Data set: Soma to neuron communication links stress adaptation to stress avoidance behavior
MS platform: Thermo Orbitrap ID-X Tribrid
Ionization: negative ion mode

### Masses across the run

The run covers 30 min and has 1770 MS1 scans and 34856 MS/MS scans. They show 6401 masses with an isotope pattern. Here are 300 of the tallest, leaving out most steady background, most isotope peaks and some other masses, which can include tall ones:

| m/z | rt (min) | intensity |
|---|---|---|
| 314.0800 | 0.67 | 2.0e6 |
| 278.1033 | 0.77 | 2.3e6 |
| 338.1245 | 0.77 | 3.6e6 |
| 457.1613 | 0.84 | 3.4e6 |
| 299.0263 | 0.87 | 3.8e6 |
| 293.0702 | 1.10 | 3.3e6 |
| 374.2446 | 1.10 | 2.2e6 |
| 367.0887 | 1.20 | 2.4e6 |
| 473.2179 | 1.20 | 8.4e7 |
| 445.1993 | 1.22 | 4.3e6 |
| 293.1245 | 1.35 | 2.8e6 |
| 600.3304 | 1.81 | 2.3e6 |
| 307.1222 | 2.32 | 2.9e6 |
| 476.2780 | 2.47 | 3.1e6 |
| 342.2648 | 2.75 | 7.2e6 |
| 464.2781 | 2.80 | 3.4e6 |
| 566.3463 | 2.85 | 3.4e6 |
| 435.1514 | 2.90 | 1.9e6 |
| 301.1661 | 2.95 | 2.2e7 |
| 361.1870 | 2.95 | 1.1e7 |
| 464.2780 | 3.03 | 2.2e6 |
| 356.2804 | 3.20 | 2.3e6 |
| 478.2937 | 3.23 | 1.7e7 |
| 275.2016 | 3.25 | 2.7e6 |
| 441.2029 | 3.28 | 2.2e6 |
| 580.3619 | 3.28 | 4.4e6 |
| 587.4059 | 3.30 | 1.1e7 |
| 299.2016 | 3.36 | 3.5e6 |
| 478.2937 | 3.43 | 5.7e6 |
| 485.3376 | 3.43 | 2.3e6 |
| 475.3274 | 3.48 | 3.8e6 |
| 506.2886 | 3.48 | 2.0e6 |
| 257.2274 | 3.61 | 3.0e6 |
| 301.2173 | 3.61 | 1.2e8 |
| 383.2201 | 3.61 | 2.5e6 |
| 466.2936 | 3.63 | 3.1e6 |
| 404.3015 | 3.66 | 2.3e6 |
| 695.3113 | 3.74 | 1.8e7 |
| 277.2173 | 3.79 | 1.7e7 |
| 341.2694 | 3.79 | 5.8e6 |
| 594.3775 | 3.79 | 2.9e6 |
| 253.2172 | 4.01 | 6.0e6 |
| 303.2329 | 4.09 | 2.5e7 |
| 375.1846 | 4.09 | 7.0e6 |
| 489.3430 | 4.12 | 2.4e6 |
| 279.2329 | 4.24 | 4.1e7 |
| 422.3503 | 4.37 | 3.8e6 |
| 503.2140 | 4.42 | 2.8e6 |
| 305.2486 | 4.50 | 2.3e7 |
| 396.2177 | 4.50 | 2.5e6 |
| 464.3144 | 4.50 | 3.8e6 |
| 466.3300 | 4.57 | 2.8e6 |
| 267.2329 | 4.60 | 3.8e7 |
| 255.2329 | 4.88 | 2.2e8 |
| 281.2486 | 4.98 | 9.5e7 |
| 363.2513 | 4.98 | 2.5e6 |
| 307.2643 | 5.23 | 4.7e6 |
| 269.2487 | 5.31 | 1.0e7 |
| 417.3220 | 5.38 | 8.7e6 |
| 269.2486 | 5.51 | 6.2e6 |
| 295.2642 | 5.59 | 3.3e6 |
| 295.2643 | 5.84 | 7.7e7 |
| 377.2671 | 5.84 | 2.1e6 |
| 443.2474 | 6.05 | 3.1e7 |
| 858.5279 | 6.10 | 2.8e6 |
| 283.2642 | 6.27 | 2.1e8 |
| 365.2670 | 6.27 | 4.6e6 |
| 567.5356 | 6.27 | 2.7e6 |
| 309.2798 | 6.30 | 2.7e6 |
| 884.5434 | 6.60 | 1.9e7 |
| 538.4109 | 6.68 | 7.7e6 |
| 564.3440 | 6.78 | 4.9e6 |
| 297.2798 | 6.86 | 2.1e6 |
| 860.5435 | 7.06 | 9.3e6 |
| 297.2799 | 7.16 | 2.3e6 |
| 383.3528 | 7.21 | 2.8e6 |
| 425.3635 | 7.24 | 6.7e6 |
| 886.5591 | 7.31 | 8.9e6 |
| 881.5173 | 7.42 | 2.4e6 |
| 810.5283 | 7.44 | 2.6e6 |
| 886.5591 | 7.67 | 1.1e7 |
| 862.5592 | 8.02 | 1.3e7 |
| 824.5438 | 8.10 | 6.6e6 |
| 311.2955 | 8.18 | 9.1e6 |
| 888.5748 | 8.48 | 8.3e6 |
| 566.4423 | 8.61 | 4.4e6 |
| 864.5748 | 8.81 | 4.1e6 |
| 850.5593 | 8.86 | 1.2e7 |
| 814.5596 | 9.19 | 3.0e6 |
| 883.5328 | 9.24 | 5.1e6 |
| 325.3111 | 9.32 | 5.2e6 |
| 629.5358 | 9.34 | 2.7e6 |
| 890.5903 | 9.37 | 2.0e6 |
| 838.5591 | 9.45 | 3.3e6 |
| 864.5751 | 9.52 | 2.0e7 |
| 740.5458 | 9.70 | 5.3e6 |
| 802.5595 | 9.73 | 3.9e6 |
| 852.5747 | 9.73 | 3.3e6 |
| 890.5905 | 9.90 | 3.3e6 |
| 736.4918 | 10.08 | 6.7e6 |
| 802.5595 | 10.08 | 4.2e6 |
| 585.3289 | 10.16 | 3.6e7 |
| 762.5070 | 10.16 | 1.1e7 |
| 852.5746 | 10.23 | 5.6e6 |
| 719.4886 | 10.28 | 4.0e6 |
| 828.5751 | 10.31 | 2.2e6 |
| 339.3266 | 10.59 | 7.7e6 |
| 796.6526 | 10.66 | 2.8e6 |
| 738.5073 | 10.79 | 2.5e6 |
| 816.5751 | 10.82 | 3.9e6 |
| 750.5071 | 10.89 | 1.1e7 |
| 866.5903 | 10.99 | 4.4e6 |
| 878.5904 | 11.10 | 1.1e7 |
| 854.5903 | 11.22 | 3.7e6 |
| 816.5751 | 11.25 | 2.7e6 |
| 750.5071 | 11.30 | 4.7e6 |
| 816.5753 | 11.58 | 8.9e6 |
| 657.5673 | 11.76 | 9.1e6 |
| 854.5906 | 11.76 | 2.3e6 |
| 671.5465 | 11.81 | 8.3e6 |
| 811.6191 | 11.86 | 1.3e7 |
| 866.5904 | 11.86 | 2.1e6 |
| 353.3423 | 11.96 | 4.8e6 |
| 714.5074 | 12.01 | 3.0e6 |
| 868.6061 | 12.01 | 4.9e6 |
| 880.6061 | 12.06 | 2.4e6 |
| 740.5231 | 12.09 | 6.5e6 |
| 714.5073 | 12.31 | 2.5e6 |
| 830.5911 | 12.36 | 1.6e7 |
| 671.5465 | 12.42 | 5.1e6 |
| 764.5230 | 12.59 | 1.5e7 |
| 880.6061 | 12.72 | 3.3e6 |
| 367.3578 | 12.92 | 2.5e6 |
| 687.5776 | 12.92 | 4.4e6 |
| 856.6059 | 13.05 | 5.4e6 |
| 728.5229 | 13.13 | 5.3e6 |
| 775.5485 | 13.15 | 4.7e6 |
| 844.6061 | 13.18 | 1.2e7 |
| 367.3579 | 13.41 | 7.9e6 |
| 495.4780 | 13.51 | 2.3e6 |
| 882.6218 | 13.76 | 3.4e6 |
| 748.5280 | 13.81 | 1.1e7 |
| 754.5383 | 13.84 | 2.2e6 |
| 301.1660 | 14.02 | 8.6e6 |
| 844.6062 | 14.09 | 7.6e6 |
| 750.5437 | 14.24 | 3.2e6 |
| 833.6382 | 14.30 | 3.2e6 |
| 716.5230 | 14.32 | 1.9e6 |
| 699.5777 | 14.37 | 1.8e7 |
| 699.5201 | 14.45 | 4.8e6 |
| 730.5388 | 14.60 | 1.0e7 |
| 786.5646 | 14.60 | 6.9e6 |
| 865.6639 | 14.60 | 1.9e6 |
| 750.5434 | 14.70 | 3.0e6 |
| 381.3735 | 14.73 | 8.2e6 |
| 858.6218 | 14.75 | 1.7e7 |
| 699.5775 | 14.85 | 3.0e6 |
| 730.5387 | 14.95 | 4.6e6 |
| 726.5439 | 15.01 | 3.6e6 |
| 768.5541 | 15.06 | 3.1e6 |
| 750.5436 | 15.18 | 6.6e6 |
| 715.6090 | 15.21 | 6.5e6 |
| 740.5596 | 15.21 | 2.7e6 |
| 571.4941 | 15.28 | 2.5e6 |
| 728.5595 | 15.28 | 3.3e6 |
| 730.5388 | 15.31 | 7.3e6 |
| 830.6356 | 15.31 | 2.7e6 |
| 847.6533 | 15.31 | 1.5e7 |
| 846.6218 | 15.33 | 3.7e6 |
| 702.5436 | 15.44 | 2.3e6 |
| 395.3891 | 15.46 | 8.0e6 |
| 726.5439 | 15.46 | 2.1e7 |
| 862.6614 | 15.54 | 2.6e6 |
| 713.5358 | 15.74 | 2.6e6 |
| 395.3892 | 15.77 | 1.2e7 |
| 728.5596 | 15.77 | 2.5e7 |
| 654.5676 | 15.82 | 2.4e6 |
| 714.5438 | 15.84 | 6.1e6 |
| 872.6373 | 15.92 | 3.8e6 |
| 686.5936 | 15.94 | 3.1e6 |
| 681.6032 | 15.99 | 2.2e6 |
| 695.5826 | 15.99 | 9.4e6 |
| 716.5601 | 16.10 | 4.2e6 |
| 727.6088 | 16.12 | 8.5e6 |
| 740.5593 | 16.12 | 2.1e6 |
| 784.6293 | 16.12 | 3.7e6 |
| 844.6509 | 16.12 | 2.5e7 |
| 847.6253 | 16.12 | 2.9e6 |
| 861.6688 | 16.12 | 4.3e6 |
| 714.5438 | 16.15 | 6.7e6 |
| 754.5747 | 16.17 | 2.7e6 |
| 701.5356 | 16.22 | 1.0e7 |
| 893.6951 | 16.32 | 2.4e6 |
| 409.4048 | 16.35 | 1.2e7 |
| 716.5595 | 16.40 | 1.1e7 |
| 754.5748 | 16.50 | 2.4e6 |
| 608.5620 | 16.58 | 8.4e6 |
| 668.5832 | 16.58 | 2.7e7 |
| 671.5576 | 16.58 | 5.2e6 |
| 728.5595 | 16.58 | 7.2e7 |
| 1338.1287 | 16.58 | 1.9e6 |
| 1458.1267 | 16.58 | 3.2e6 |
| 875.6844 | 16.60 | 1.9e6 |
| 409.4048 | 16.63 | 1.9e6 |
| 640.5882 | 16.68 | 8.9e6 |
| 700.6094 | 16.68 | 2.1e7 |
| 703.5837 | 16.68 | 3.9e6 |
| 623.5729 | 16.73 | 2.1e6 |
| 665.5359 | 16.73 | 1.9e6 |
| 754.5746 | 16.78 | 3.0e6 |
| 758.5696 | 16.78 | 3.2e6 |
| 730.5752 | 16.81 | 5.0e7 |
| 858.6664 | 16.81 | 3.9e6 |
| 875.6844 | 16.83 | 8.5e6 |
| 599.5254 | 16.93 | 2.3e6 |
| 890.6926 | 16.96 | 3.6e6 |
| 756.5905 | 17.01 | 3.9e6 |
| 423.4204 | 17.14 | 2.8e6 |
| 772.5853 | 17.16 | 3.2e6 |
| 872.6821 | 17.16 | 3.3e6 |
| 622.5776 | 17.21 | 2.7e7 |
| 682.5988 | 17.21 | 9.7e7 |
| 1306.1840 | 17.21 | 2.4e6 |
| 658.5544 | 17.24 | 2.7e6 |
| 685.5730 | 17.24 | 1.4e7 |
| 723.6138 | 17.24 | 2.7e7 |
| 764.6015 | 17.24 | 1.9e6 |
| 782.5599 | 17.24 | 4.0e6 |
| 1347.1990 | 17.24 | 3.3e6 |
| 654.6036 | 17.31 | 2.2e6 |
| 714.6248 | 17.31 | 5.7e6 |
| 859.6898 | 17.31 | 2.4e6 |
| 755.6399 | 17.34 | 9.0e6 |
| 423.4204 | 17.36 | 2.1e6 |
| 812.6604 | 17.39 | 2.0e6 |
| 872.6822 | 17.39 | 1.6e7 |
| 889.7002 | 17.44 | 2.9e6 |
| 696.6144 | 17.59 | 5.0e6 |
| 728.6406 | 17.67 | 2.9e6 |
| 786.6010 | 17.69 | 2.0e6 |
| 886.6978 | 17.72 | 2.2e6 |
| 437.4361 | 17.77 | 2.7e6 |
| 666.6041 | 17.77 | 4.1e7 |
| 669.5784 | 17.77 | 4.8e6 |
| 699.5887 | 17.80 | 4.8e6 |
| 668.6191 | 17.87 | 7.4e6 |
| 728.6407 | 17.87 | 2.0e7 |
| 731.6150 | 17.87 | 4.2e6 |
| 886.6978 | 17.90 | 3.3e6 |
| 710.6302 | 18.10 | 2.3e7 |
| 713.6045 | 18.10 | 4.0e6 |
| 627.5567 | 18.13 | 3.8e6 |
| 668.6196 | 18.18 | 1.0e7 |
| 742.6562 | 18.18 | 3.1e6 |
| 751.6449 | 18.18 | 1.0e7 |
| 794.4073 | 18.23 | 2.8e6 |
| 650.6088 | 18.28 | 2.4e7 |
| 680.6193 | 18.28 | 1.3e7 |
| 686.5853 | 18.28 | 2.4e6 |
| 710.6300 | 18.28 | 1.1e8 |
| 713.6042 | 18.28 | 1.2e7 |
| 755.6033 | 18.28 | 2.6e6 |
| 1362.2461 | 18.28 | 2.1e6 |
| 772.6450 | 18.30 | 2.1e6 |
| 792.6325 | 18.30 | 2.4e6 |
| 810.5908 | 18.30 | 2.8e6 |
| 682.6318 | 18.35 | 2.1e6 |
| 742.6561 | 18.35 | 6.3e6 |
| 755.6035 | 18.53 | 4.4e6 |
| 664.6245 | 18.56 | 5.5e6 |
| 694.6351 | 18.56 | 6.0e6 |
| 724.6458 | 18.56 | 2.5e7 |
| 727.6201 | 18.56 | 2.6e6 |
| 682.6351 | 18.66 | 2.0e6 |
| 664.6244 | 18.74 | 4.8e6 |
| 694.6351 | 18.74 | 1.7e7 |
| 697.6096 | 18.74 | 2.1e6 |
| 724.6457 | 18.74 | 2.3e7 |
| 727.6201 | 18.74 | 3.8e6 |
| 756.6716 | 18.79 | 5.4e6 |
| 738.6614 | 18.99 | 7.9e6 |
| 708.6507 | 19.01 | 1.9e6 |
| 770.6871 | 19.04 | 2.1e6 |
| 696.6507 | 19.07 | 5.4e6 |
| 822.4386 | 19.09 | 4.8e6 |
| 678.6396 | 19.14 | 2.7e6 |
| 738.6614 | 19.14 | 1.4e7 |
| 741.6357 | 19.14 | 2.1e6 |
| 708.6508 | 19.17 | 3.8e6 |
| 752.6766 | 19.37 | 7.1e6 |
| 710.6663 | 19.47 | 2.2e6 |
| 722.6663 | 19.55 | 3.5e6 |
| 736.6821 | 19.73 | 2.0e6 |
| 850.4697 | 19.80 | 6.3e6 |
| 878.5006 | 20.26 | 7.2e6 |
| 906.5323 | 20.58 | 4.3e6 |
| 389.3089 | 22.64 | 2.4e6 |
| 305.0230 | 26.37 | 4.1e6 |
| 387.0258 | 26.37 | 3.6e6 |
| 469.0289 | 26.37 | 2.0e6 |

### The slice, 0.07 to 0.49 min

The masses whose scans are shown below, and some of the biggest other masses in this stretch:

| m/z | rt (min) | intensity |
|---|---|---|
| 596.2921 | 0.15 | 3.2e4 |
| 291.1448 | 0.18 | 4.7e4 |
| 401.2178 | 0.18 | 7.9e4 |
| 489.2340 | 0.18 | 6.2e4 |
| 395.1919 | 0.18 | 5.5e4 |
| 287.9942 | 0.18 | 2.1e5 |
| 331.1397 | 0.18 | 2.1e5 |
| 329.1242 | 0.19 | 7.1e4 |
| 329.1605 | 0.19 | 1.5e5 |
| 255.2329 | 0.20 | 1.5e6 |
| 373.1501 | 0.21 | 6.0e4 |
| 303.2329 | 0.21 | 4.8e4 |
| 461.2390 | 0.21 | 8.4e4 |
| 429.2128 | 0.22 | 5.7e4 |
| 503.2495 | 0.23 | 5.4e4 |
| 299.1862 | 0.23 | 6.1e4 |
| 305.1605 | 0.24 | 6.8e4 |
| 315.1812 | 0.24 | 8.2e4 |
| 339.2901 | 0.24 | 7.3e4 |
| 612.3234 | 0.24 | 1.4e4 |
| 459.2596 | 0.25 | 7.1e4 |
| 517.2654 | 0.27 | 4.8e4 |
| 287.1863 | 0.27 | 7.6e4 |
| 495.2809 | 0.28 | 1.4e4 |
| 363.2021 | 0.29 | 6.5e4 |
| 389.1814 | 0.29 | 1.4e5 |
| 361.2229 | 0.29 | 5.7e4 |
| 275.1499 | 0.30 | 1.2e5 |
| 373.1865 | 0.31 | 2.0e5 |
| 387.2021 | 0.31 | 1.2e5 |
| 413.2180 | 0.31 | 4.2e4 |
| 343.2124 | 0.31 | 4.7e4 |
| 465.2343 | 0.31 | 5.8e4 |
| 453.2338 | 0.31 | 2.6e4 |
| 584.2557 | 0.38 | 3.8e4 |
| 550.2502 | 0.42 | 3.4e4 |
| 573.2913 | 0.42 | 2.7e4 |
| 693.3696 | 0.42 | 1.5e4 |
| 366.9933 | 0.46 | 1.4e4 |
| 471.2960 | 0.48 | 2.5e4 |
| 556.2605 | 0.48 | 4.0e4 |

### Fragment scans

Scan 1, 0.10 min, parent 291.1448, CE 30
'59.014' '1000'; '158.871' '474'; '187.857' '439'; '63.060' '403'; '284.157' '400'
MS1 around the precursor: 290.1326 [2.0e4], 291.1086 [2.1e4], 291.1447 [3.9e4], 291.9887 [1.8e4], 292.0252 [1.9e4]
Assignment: Ion formula probably C13H23O7-. Another ion of the same compound would help confirm this. Some main peaks are unassigned, so the spectrum may be mixed.

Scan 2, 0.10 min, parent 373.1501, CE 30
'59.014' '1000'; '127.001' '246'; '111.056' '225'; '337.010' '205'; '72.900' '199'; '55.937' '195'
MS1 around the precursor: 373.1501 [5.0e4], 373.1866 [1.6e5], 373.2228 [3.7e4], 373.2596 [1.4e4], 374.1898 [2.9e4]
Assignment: Ion formula probably C17H25O9-. A better scan would help confirm this. Some main peaks are unassigned, so the spectrum may be mixed. The spectrum may be mixed.

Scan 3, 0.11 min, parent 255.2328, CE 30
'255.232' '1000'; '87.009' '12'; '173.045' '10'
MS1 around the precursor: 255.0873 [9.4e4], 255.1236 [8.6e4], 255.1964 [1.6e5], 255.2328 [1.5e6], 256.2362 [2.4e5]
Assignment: Ion formula probably C16H31O2-. A better scan would help confirm this.

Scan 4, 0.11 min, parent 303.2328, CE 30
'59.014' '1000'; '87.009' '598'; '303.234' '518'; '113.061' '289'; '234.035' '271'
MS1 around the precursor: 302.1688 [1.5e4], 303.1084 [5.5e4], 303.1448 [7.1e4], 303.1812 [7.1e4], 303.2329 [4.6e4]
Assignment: Ion formula probably C20H31O2-. Estimated probability 0.68. The spectrum may be mixed.
Assigned peaks:
303.234 precursor
113.061 C6H9O2- (loss of C14H22)
59.014 C2H3O2-

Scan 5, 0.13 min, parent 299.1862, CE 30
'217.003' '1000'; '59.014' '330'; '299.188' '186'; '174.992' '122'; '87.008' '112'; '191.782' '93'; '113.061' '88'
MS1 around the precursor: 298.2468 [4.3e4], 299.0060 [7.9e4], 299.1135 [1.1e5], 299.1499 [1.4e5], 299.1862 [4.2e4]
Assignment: Ion formula probably C16H27O5-. Another ion of the same compound would help confirm this. Some main peaks are unassigned, so the spectrum may be mixed. The spectrum may be mixed.

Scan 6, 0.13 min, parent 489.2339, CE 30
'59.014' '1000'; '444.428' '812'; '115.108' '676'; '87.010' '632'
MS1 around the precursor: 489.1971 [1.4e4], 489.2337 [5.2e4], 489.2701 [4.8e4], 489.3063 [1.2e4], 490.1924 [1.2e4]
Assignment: Ion formula probably C23H37O11-. Another ion of the same compound would help confirm this. The spectrum may be mixed.

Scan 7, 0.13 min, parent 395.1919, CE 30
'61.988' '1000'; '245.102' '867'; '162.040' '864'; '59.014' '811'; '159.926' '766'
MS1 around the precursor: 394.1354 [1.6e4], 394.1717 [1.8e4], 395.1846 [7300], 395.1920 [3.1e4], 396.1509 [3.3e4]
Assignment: Ion formula probably C17H31O10-. Another ion of the same compound would help confirm this. Some main peaks are unassigned, so the spectrum may be mixed. The spectrum may be mixed.

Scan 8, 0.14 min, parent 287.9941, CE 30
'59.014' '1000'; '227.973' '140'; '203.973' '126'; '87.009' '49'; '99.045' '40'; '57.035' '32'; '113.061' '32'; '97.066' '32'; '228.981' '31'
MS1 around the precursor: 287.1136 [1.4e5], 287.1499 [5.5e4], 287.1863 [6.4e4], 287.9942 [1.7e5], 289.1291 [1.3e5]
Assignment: Neutral losses: C2H4O2 to 227.973. Candidate ion formulas, none certain: C8H8N3O5P2- 0.16; C10H8Cl2N3O3- 0.09.

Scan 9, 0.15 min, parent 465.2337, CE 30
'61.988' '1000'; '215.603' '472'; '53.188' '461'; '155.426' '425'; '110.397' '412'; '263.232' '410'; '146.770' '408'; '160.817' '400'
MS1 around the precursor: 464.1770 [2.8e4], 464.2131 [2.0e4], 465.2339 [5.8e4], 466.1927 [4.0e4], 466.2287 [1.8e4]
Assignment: Ion formula probably C21H37O11-. Another ion of the same compound would help confirm this. Some main peaks are unassigned, so the spectrum may be mixed.

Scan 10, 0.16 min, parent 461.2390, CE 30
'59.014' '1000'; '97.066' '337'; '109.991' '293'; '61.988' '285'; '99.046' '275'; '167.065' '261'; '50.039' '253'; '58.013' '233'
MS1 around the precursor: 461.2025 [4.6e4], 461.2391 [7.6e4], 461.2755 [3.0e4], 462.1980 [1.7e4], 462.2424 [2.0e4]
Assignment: Ion formula probably C22H37O10-. A better scan would help confirm this. Estimated probability 0.77. The spectrum may be mixed.
Assigned peaks:
99.046 C5H7O2-
97.066 C6H9O-
59.014 C2H3O2-

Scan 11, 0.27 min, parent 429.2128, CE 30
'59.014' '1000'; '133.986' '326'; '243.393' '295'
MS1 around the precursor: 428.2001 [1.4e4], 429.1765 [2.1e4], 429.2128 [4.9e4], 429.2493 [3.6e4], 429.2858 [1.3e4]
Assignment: Ion formula probably C21H33O9-. A better scan would help confirm this. Estimated probability 0.88. The spectrum may be mixed.
Assigned peaks:
59.014 C2H3O2-

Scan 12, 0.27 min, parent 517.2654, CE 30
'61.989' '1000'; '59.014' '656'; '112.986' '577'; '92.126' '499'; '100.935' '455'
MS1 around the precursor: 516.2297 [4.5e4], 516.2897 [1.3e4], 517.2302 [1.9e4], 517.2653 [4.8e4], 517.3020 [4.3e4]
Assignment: Ion formula probably C25H41O11-. Another ion of the same compound would help confirm this. Some main peaks are unassigned, so the spectrum may be mixed. The spectrum may be mixed.

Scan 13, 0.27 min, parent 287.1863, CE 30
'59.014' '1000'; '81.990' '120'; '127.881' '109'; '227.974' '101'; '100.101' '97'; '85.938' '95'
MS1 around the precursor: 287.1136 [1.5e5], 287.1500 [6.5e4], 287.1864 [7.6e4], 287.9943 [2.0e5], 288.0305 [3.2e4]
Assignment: C15H27O5-; most likely C15H28O5 as [M-H]-. No structure assigned. Estimated probability 0.77. The spectrum may be mixed.
Assigned peaks:
59.014 C2H3O2-

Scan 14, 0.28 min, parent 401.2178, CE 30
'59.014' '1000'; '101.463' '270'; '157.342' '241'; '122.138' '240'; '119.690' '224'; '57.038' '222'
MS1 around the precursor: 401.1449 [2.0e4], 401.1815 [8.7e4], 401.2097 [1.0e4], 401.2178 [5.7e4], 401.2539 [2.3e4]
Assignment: The ion is C20H33O8-. Some main peaks are unassigned, so the spectrum may be mixed. The spectrum may be mixed.

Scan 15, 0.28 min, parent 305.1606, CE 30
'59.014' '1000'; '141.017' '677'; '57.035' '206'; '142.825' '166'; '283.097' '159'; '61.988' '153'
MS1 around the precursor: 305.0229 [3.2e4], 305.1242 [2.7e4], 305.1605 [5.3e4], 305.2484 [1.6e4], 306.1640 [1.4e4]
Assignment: Ion formula probably C14H25O7-. A better scan would help confirm this. Estimated probability 0.69. The spectrum may be mixed.
Assigned peaks:
59.014 C2H3O2-
57.035 C3H5O-

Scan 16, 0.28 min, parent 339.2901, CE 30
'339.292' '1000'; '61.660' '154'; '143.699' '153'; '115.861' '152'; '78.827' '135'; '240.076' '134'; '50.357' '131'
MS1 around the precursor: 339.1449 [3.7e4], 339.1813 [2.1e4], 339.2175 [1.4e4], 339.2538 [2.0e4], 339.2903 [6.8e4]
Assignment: Ion formula probably C21H39O3-. A better scan would help confirm this. The spectrum may be mixed.

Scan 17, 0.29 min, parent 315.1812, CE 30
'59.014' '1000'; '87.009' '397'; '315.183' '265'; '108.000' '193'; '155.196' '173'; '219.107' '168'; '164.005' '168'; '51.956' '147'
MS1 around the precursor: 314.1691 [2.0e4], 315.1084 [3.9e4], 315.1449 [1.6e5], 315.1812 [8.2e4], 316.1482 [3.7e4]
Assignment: The ion is C16H27O6-. A better scan would help confirm this. Estimated probability 0.97. The spectrum may be mixed.
Assigned peaks:
315.183 precursor
87.009 C3H3O3-
59.014 C2H3O2-

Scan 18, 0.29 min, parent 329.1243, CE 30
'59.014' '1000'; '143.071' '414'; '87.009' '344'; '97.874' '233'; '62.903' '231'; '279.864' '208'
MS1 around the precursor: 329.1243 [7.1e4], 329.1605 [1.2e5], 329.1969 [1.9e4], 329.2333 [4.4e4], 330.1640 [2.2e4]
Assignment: Ion formula probably C15H21O8-. A better scan would help confirm this. Estimated probability 0.89. The spectrum may be mixed.
Assigned peaks:
143.071 C7H11O3- (loss of C8H10O5)
87.009 C3H3O3-
59.014 C2H3O2-

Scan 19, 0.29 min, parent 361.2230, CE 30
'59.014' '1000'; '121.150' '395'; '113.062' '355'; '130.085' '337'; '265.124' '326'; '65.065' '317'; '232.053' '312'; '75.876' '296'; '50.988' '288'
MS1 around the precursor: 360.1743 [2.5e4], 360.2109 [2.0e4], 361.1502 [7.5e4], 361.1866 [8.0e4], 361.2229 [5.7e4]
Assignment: Ion formula probably C18H33O7-. Some main peaks are unassigned, so the spectrum may be mixed. The spectrum may be mixed.

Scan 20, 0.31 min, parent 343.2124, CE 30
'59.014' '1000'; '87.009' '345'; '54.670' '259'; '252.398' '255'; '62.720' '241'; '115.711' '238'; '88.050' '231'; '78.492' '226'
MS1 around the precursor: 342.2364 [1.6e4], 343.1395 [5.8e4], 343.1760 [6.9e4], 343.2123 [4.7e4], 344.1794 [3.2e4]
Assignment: The ion is C18H31O6-. Some main peaks are unassigned, so the spectrum may be mixed. The spectrum may be mixed.

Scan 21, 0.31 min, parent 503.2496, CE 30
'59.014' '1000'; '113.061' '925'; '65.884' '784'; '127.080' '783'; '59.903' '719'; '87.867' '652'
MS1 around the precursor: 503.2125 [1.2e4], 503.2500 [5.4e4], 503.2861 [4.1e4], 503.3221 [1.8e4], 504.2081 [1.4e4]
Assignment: Ion formula probably C24H39O11-. Another ion of the same compound would help confirm this. Some main peaks are unassigned, so the spectrum may be mixed. The spectrum may be mixed.

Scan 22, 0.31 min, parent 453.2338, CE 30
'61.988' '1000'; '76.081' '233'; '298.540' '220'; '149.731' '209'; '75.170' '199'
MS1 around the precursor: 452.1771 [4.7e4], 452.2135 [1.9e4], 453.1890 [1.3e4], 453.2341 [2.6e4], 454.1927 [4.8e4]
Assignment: Ion formula probably C20H37O11-. Another ion of the same compound would help confirm this. Some main peaks are unassigned, so the spectrum may be mixed.

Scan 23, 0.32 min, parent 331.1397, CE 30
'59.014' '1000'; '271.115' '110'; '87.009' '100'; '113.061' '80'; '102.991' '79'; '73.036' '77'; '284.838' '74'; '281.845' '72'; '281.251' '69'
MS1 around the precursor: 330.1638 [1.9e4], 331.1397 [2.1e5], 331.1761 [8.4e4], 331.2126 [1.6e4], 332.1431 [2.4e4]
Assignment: The ion is C15H23O8-. A better scan would help confirm this. Estimated probability 0.96.
Assigned peaks:
113.061 C6H9O2-
87.009 C3H3O3-
59.014 C2H3O2-

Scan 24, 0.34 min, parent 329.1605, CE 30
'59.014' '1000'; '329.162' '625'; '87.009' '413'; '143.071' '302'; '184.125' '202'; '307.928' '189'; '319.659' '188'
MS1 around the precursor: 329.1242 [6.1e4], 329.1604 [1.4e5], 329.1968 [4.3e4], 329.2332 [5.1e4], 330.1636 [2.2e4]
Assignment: Ion formula probably C16H25O7-. A better scan would help confirm this. Estimated probability 0.83. The spectrum may be mixed.
Assigned peaks:
329.162 precursor
143.071 C7H11O3- (loss of C9H14O4)
87.009 C3H3O3-
59.014 C2H3O2-

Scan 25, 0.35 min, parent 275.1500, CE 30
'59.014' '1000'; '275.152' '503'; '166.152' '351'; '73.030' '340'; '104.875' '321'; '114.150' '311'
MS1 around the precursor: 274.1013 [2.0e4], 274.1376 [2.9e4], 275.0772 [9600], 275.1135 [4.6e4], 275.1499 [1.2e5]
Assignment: Ion formula probably C13H23O6-. Estimated probability 0.83.
Assigned peaks:
275.152 precursor
73.030 C3H5O2-
59.014 C2H3O2-

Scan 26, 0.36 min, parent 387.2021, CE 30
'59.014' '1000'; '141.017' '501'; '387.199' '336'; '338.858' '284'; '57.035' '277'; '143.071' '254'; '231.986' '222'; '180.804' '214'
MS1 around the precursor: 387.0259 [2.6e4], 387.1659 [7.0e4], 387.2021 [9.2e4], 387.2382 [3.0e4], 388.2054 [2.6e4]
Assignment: The ion is C19H31O8-. A better scan would help confirm this. Estimated probability 0.91. The spectrum may be mixed.
Assigned peaks:
387.199 precursor
143.071 C7H11O3-
59.014 C2H3O2-
57.035 C3H5O-

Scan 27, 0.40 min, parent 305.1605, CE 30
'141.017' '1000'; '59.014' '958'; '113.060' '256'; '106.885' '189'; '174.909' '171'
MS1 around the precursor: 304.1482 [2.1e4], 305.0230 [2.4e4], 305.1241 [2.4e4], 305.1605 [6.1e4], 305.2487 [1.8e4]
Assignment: Ion formula probably C14H25O7-. A better scan would help confirm this. Some main peaks are unassigned, so the spectrum may be mixed. The spectrum may be mixed.

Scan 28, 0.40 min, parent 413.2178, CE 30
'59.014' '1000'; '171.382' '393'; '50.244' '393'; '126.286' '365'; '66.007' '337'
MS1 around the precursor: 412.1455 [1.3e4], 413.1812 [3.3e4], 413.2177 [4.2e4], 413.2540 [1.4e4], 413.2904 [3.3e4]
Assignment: Ion formula probably C21H33O8-. A better scan would help confirm this. Some main peaks are unassigned, so the spectrum may be mixed. The spectrum may be mixed.

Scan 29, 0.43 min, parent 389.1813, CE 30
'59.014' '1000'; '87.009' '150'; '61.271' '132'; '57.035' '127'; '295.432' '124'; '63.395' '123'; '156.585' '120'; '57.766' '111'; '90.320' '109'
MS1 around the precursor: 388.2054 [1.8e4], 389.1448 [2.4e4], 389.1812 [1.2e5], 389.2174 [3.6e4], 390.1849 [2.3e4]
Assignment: The ion is C18H29O9-. Estimated probability 0.99.
Assigned peaks:
87.009 C3H3O3-
59.014 C2H3O2-
57.035 C3H5O-

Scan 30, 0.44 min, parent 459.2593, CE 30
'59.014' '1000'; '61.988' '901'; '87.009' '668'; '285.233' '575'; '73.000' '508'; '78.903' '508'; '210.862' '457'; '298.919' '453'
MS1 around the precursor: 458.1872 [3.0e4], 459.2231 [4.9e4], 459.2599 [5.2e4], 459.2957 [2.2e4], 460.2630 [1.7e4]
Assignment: Ion formula probably C23H39O9-. A better scan would help confirm this. Some main peaks are unassigned, so the spectrum may be mixed. The spectrum may be mixed.

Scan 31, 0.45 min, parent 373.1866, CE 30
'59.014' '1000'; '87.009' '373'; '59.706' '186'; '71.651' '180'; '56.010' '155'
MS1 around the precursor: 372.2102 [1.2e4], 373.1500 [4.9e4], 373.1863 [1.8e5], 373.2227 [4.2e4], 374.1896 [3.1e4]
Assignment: The ion is C18H29O8-. Estimated probability 0.92.
Assigned peaks:
87.009 C3H3O3-
59.014 C2H3O2-

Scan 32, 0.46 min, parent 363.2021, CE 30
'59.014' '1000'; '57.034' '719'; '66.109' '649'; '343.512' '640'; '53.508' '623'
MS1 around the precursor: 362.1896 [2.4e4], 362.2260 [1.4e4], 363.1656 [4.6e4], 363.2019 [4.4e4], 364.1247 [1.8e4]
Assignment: Ion formula probably C17H31O8-. A better scan would help confirm this. Some main peaks are unassigned, so the spectrum may be mixed. The spectrum may be mixed.

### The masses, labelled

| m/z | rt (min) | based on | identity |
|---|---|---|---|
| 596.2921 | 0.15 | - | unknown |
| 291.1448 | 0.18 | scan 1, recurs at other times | tentatively C13H23O7- (the spectrum may be mixed) (perhaps background, or a peak's tail) |
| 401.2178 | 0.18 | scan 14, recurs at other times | probably C20H33O8- (the spectrum may be mixed) (perhaps background, or a peak's tail) |
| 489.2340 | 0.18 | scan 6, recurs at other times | tentatively C23H37O11- (the spectrum may be mixed) (perhaps background, or a peak's tail) |
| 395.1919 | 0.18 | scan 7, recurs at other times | tentatively C17H31O10- (the spectrum may be mixed) (perhaps background, or a peak's tail) |
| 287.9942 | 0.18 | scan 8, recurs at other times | unknown (perhaps background, or a peak's tail) |
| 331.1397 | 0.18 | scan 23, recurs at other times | probably C15H23O8- (perhaps background, or a peak's tail) |
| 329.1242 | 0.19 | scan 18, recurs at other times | tentatively C15H21O8- (the spectrum may be mixed) (perhaps background, or a peak's tail) |
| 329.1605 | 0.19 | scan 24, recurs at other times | tentatively C16H25O7- (the spectrum may be mixed) (perhaps background, or a peak's tail) |
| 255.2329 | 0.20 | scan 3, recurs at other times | tentatively C16H31O2- (perhaps background, or a peak's tail) |
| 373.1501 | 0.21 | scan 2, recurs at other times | tentatively C17H25O9- (the spectrum may be mixed) (perhaps background, or a peak's tail) |
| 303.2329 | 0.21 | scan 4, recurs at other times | tentatively C20H31O2- (the spectrum may be mixed) (perhaps background, or a peak's tail) |
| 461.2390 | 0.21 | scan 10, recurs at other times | tentatively C22H37O10- (the spectrum may be mixed) (perhaps background, or a peak's tail) |
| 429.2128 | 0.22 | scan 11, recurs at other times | tentatively C21H33O9- (the spectrum may be mixed) (perhaps background, or a peak's tail) |
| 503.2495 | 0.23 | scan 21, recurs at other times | tentatively C24H39O11- (the spectrum may be mixed) (perhaps background, or a peak's tail) |
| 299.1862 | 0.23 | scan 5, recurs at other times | tentatively C16H27O5- (the spectrum may be mixed) (perhaps background, or a peak's tail) |
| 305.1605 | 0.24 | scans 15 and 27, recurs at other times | tentatively C14H25O7- (the spectrum may be mixed) (perhaps background, or a peak's tail) |
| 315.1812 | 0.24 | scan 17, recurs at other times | probably C16H27O6- (the spectrum may be mixed) (perhaps background, or a peak's tail) |
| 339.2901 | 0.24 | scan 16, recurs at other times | tentatively C21H39O3- (the spectrum may be mixed) (perhaps background, or a peak's tail) |
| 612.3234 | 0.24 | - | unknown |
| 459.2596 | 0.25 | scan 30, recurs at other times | tentatively C23H39O9- (the spectrum may be mixed) (perhaps background, or a peak's tail) |
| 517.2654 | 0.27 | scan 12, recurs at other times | tentatively C25H41O11- (the spectrum may be mixed) (perhaps background, or a peak's tail) |
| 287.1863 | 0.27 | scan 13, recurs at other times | probably C15H28O5 [M-H]- (the spectrum may be mixed) (perhaps background, or a peak's tail) |
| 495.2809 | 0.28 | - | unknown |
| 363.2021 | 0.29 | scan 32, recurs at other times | tentatively C17H31O8- (the spectrum may be mixed) (perhaps background, or a peak's tail) |
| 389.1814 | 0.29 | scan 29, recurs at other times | C18H29O9- (perhaps background, or a peak's tail) |
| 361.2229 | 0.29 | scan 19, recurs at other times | tentatively C18H33O7- (the spectrum may be mixed) (perhaps background, or a peak's tail) |
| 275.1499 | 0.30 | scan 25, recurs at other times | tentatively C13H23O6- (perhaps background, or a peak's tail) |
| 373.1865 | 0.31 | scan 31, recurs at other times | C18H29O8- (perhaps background, or a peak's tail) |
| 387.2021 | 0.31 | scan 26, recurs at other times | probably C19H31O8- (the spectrum may be mixed) (perhaps background, or a peak's tail) |
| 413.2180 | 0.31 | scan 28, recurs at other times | tentatively C21H33O8- (the spectrum may be mixed) (perhaps background, or a peak's tail) |
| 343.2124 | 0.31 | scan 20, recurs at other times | probably C18H31O6- (the spectrum may be mixed) (perhaps background, or a peak's tail) |
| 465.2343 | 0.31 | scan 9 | tentatively C21H37O11- (the spectrum may be mixed) |
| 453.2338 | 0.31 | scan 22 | tentatively C20H37O11- (the spectrum may be mixed) |
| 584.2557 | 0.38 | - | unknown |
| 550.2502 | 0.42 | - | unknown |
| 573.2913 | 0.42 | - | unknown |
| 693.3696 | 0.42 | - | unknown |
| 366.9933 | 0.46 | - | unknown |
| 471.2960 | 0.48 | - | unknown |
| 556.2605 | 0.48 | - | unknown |